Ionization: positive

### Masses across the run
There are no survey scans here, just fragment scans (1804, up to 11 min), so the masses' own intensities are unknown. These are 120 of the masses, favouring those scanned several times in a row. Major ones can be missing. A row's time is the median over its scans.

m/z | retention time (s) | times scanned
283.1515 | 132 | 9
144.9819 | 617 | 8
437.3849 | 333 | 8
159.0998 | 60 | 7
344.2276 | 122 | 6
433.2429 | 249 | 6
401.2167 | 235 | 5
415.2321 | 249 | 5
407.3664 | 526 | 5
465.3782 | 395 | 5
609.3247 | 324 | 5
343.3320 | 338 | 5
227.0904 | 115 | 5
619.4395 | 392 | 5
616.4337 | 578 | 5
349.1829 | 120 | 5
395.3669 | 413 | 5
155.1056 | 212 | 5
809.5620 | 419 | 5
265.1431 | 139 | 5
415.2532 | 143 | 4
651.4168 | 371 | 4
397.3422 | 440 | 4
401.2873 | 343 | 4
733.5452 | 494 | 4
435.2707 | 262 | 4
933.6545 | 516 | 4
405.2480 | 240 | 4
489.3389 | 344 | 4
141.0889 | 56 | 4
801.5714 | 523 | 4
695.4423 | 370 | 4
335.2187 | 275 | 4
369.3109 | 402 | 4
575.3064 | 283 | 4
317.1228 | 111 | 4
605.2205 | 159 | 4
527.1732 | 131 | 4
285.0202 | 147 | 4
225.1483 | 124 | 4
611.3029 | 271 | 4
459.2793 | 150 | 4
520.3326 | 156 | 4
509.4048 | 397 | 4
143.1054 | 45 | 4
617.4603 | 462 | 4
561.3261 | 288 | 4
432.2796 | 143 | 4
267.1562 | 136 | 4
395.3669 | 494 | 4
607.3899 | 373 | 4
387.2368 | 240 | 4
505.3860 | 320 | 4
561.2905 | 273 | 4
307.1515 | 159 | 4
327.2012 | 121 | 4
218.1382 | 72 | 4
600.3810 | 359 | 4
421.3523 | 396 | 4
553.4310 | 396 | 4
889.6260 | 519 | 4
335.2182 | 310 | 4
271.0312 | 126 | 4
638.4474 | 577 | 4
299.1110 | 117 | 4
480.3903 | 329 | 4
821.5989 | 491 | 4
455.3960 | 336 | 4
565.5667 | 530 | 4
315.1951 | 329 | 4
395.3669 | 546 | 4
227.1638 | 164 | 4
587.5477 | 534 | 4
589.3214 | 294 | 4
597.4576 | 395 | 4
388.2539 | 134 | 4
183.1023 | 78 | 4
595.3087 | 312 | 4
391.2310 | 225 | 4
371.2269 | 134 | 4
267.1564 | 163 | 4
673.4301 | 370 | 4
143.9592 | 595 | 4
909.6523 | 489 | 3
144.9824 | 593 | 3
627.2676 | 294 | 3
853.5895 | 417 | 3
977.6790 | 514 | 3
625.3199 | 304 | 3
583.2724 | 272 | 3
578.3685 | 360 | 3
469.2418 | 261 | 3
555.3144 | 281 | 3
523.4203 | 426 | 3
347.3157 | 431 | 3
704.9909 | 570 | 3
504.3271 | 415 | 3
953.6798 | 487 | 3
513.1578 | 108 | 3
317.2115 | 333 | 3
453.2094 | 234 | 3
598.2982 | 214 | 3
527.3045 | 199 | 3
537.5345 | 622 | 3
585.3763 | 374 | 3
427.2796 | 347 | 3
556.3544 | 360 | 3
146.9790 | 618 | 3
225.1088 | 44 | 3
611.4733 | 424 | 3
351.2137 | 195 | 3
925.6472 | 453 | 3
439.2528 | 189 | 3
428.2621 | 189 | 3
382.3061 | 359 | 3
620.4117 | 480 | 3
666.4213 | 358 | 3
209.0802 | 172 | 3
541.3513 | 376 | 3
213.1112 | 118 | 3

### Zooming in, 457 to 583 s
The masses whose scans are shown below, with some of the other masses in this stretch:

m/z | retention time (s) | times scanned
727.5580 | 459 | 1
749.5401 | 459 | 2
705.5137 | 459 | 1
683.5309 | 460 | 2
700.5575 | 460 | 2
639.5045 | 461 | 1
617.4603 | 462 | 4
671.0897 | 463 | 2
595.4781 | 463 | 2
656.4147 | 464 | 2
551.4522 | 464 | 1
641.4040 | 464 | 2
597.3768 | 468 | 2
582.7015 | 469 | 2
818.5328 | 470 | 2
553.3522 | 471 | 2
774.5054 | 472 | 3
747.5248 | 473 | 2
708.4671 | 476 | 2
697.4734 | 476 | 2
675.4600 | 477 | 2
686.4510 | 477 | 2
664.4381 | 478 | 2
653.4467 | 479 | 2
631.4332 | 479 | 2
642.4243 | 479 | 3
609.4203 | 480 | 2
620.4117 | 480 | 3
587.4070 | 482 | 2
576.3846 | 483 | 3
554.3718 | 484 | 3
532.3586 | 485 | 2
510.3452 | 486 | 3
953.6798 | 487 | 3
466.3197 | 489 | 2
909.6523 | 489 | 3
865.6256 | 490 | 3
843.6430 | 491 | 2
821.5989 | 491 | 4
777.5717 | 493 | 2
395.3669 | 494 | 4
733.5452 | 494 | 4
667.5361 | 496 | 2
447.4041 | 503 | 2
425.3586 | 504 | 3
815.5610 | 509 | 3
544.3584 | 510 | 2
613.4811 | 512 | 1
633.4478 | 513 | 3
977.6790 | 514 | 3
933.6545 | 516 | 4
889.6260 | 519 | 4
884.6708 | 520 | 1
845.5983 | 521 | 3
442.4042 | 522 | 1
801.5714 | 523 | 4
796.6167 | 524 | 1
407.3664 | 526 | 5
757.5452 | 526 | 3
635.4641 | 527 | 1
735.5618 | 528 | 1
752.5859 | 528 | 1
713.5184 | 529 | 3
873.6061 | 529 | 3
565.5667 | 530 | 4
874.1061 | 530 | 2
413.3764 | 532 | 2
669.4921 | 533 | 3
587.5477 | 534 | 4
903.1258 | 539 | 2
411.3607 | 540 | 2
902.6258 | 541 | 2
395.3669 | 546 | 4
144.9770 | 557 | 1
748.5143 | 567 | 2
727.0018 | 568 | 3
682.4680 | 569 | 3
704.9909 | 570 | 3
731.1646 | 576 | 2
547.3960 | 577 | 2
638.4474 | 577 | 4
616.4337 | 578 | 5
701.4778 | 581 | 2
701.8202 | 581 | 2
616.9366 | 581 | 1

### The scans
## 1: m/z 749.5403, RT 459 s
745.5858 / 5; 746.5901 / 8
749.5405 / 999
Tentative composition C38H78NaO12+. Another ion of the same compound would help confirm this.

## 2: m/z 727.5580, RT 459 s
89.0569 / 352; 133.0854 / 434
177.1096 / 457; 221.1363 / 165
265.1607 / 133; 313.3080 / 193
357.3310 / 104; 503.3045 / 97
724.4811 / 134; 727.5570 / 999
Tentative composition C38H79O12+. A better scan would help confirm this.

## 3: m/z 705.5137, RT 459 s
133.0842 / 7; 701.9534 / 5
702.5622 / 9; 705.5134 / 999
Tentative composition C37H74N2O8P+. A better scan would help confirm this.

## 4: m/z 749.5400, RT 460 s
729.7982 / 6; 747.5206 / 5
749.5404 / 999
Tentative composition C38H78NaO12+. Another ion of the same compound would help confirm this.

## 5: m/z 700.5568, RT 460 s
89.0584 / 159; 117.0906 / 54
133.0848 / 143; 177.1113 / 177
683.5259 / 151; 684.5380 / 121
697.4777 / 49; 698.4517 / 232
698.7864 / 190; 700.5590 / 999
Tentative composition C36H78NO11+. A better scan would help confirm this.

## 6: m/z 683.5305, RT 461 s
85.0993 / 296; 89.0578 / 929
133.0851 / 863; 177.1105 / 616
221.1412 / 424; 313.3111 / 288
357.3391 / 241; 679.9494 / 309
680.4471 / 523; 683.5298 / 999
Tentative composition C36H75O11+. A better scan would help confirm this.

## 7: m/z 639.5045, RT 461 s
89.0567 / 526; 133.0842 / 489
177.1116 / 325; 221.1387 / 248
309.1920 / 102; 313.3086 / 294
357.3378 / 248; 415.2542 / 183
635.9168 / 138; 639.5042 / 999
Tentative composition C34H71O10+. A better scan would help confirm this.

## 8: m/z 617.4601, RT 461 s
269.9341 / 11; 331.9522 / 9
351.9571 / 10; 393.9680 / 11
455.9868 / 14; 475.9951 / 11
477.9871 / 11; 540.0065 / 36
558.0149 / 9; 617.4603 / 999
Tentative composition C32H66NaO9+. Another ion of the same compound would help confirm this.

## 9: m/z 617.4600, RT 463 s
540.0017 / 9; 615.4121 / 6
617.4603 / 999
Tentative composition C32H66NaO9+. Another ion of the same compound would help confirm this.

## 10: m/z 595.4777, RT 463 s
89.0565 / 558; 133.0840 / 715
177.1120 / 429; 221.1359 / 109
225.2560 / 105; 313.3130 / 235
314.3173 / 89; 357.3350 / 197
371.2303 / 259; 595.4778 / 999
Tentative composition C32H67O9+. A better scan would help confirm this.

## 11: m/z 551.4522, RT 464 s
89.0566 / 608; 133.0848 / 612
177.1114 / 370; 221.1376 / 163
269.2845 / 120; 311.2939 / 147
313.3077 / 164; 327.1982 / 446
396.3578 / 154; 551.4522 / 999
Ion formula C30H63O8+; adduct and structure open. A better scan would help confirm this.

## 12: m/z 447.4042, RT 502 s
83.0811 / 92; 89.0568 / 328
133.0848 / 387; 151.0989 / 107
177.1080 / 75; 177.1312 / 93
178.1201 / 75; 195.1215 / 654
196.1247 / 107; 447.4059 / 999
Ion C26H55O5+, likely [M+H]+ of C26H54O5; structure open. Confidence 0.91.
Ranked candidates for C26H54O5 [M+H]+:
2-[2-[2-(2-octadecoxyethoxy)ethoxy]ethoxy]ethanol, CCCCCCCCCCCCCCCCCCOCCOCCOCCOCCO, p=0.49
other, p=0.51
Assigned peaks:
447.4059: precursor
195.1215: C8H19O5+

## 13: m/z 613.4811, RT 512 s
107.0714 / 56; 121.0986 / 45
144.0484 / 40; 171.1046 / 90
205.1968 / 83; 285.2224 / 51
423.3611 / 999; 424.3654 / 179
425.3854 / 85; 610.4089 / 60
Ion formula C38H62N4NaO+; adduct and structure open. Confidence 0.90.
Assigned peaks:
425.3854: C27H50N2Na+ loss of C11H12N2O
423.3611: C30H47O+ loss of C8H15N4Na

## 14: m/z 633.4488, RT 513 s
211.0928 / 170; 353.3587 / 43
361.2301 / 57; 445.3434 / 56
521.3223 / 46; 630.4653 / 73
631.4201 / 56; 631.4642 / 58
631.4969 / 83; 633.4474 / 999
Tentative composition C39H62NaO5+. Another ion of the same compound would help confirm this.

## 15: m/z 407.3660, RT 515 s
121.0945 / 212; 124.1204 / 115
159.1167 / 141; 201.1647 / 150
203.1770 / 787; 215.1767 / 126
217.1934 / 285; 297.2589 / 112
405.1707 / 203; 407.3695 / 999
Fragments with one fitting formula: 159.1167 C12H15+.

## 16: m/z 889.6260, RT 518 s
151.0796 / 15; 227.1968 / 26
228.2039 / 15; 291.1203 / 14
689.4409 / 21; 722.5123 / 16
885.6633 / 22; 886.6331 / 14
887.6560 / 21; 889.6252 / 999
Tentative composition C46H90NaO14+. A better scan would help confirm this.

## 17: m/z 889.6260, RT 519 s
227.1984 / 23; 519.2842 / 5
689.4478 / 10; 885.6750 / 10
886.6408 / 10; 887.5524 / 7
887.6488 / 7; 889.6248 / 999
Tentative composition C46H90NaO14+. A better scan would help confirm this.

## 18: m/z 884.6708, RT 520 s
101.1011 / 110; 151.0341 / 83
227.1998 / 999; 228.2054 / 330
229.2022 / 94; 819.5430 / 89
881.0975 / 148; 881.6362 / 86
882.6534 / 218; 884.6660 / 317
[M+NH4]+ of C46H90O14; a weak lead is CCCCCCCCCCCC(=O)OCCOCCOCCOCCOCCOCCOCCOCCOCCOCCOCCOC(=O)CCCCCCCCCCC or something close to it. A better scan would help confirm this. Confidence 0.70.
Assigned peaks:
884.6660: precursor
227.1998: C14H27O2+

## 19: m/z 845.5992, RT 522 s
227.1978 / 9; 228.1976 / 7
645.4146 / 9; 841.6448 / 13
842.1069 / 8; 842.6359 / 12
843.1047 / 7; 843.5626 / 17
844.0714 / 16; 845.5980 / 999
Tentative composition C44H86NaO13+. A better scan would help confirm this.

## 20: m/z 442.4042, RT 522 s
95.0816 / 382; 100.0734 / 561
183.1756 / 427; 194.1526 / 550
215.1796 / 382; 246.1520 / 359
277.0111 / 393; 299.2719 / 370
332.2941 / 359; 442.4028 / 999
Tentative composition C30H52NO+. A better scan would help confirm this. Some main peaks are unassigned, so the spectrum may be mixed.

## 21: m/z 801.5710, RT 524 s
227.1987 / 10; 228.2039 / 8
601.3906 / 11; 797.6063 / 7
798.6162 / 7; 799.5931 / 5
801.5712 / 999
Ion C42H82NaO12+, likely [M+Na]+ of C42H82O12; structure open.

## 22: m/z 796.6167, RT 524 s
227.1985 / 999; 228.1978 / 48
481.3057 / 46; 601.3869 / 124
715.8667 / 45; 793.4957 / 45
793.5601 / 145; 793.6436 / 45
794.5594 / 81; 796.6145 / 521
Elutes with scan 21, and the two masses fit one molecule, C42H82O12, as [M+Na]+ there and [M+NH4]+ here. So this ion is probably C42H86NO12+.

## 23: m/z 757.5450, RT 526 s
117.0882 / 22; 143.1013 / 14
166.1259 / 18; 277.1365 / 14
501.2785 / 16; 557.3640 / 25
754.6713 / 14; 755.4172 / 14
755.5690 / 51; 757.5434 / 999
Tentative composition C40H78NaO11+. Another ion of the same compound would help confirm this.

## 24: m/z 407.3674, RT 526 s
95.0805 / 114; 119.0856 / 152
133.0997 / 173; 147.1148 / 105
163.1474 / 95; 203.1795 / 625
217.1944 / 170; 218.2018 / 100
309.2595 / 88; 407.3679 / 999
Tentative composition C30H47+. Confidence 0.86.
Assigned peaks:
407.3679: precursor
218.2018: C16H26+•
217.1944: C16H25+ loss of C14H22
203.1795: C15H23+
163.1474: C12H19+
119.0856: C9H11+

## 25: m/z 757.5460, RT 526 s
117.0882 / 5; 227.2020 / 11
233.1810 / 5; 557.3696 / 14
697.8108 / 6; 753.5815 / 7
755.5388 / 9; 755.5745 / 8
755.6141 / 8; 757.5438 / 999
Tentative composition C40H78NaO11+. Another ion of the same compound would help confirm this.

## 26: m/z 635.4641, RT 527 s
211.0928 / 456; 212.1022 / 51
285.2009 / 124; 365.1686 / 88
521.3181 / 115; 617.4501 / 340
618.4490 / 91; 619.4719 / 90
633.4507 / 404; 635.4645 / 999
Tentative composition C41H63O5+. A better scan would help confirm this.

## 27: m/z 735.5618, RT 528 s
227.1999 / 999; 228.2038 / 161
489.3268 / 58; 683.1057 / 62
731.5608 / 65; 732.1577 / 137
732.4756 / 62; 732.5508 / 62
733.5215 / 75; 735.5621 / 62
Tentative composition C40H79O11+. A better scan would help confirm this. Confidence 0.73.
Ranked candidates for C40H78O11 [M+H]+:
CCCCCCCCCCCC(=O)OCCOCCOCCOCCOCCOCCOCCOCCOC(=O)CCCCCCCCCCC, p=0.14
other, p=0.86
Assigned peaks:
735.5621: precursor
227.1999: C14H27O2+

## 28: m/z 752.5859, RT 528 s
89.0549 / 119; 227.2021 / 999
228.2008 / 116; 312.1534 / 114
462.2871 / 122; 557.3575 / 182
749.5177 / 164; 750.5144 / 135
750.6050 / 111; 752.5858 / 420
Tentative composition C40H82NO11+. A better scan would help confirm this.

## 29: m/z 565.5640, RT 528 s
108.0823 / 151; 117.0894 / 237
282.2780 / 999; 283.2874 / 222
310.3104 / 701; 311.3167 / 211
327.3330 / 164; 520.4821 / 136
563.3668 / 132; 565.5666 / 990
[M+H]+ of C36H72N2O2; a weak lead is N-[2-(hexadecanoylamino)ethyl]octadecanamide, CCCCCCCCCCCCCCCCCC(=O)NCCNC(=O)CCCCCCCCCCCCCCC or something close to it. A better scan would help confirm this. Confidence 0.61.
Assigned peaks:
565.5666: precursor
310.3104: C20H40NO+
282.2780: C18H36NO+

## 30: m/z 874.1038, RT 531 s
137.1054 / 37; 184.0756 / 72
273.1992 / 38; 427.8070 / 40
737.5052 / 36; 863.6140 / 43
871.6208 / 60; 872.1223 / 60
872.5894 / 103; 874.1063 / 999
Tentative composition C25H40KN7O17P3S+.

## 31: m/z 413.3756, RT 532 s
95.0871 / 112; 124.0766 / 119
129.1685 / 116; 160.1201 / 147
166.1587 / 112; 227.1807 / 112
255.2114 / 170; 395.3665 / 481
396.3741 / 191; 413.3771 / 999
Ion formula C29H49O+; adduct and structure open. A better scan would help confirm this.

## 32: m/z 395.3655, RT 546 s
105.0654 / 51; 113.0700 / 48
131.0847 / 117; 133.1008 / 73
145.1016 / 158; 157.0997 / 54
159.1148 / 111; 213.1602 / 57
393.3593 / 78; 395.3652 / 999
Ion formula C29H47+; adduct and structure open. A better scan would help confirm this.

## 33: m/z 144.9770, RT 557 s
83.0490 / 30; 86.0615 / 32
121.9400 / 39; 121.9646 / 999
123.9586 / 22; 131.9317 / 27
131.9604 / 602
Likely inorganic or metal-containing ion. Confidence 0.80.

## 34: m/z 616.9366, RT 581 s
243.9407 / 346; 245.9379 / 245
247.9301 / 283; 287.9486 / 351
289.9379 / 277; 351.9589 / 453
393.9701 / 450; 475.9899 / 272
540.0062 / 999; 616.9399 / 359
Likely inorganic or metal-containing ion. Confidence 0.65.

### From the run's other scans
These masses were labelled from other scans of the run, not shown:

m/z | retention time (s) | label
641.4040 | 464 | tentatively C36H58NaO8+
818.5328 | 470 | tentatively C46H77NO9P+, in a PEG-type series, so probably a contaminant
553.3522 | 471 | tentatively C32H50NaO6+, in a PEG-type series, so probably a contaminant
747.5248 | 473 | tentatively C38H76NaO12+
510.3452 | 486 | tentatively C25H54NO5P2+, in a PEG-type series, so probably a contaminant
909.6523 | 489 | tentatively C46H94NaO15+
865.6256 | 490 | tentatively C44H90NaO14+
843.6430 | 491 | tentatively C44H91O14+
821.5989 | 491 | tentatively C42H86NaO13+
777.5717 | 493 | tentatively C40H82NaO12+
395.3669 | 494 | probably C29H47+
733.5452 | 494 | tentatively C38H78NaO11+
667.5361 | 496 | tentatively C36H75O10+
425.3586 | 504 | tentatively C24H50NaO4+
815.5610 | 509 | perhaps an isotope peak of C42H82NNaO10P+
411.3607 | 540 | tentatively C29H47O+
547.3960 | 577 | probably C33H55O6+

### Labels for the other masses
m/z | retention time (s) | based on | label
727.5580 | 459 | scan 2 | tentatively C38H79O12+, in a PEG-type series, so probably a contaminant
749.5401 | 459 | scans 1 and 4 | tentatively C38H78NaO12+
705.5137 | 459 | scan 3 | tentatively C37H74N2O8P+
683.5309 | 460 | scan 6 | tentatively C36H75O11+, in a PEG-type series, so probably a contaminant
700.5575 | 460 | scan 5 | tentatively C36H78NO11+
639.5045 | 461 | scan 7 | tentatively C34H71O10+, in a PEG-type series, so probably a contaminant
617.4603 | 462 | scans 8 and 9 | tentatively C32H66NaO9+
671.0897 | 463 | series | probably an ethoxylated polymer, one of a series 44.026 Da apart in neutral mass
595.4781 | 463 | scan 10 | tentatively C32H67O9+, in a PEG-type series, so probably a contaminant
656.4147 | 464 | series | probably an ethoxylated polymer, one of a series 44.026 Da apart in neutral mass
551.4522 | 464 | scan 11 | probably C30H63O8+, in a PEG-type series, so probably a contaminant
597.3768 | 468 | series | probably an ethoxylated polymer, one of a series 44.026 Da apart in neutral mass
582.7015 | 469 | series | probably an ethoxylated polymer, one of a series 44.026 Da apart in neutral mass
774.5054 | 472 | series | probably an ethoxylated polymer, one of a series 44.026 Da apart in neutral mass
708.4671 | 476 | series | probably an ethoxylated polymer, one of a series 44.026 Da apart in neutral mass
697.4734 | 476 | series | probably an ethoxylated polymer, one of a series 44.026 Da apart in neutral mass
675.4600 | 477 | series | probably an ethoxylated polymer, one of a series 44.026 Da apart in neutral mass
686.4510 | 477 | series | probably an ethoxylated polymer, one of a series 44.026 Da apart in neutral mass
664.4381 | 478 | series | probably an ethoxylated polymer, one of a series 44.026 Da apart in neutral mass
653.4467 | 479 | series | probably an ethoxylated polymer, one of a series 44.026 Da apart in neutral mass
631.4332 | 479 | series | probably an ethoxylated polymer, one of a series 44.026 Da apart in neutral mass
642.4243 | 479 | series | probably an ethoxylated polymer, one of a series 44.026 Da apart in neutral mass
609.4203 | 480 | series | probably an ethoxylated polymer, one of a series 44.026 Da apart in neutral mass
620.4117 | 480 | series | probably an ethoxylated polymer, one of a series 44.026 Da apart in neutral mass
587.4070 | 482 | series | probably an ethoxylated polymer, one of a series 44.026 Da apart in neutral mass
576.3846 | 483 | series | probably an ethoxylated polymer, one of a series 44.026 Da apart in neutral mass
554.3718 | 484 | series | probably an ethoxylated polymer, one of a series 44.026 Da apart in neutral mass
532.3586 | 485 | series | probably an ethoxylated polymer, one of a series 44.026 Da apart in neutral mass
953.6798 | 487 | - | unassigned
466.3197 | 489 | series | probably an ethoxylated polymer, one of a series 44.026 Da apart in neutral mass
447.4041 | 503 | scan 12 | probably C26H54O5 [M+H]+
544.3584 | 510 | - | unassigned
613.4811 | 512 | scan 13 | C38H62N4NaO+
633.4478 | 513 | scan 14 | tentatively C39H62NaO5+
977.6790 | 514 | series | probably an ethoxylated polymer, one of a series 44.026 Da apart in neutral mass
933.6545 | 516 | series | probably an ethoxylated polymer, one of a series 44.026 Da apart in neutral mass
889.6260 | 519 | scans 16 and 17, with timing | probably [M+Na]+ of the molecule that gives 884.6708 (C46H90O14), usually a lab contaminant
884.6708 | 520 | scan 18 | tentatively CCCCCCCCCCCC(=O)OCCOCCOCCOCCOCCOCCOCCOCCOCCOCCOCCOC(=O)CCCCCCCCCCC or an isomer, C46H90O14 [M+NH4]+, usually a lab contaminant
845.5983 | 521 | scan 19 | tentatively C44H86NaO13+, in a PEG-type series, so probably a contaminant
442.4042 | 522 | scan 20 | tentatively C30H52NO+ (the spectrum may be mixed)
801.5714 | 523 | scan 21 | probably C42H82O12 [M+Na]+, in a PEG-type series, so probably a contaminant
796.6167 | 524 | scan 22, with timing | probably [M+NH4]+ of the molecule that gives 801.5714 (C42H82O12), in a PEG-type series, so probably a contaminant
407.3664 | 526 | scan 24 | tentatively C30H47+
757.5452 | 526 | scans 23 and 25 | tentatively C40H78NaO11+, in a PEG-type series, so probably a contaminant
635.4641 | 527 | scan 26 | tentatively C41H63O5+
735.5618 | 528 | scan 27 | tentatively C40H79O11+
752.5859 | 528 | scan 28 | tentatively C40H82NO11+
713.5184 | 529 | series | probably an ethoxylated polymer, one of a series 44.026 Da apart in neutral mass
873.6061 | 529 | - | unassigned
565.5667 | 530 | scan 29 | tentatively N-[2-(hexadecanoylamino)ethyl]octadecanamide or an isomer, C36H72N2O2 [M+H]+, usually a lab contaminant
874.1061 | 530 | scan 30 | tentatively C25H40KN7O17P3S+
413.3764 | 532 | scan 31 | probably C29H49O+
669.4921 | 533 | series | probably an ethoxylated polymer, one of a series 44.026 Da apart in neutral mass
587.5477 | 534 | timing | probably [M+Na]+ of the molecule that gives 565.5667 (tentatively N-[2-(hexadecanoylamino)ethyl]octadecanamide or an isomer), usually a lab contaminant
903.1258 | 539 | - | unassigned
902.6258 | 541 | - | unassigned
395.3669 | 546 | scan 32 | probably C29H47+
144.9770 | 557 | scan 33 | probably an inorganic or metal-containing ion
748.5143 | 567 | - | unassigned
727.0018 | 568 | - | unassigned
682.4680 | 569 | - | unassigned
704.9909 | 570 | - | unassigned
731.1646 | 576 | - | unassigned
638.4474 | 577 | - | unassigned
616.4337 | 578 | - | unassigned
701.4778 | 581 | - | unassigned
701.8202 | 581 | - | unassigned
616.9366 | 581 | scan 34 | probably an inorganic or metal-containing ion

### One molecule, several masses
- At 520 s, 2 masses probably come from one molecule, tentatively CCCCCCCCCCCC(=O)OCCOCCOCCOCCOCCOCCOCCOCCOCCOCCOCCOC(=O)CCCCCCCCCCC or an isomer (C46H90O14), usually a lab contaminant: 884.6708 [M+NH4]+ and 889.6260 [M+Na]+.
- At 523 s, 2 masses probably come from one molecule, C42H82O12, in a PEG-type series, so probably a contaminant: 801.5714 [M+Na]+ and 796.6167 [M+NH4]+.
- At 530 s, 2 masses probably come from one molecule, tentatively N-[2-(hexadecanoylamino)ethyl]octadecanamide or an isomer (C36H72N2O2), usually a lab contaminant: 565.5667 [M+H]+ and 587.5477 [M+Na]+.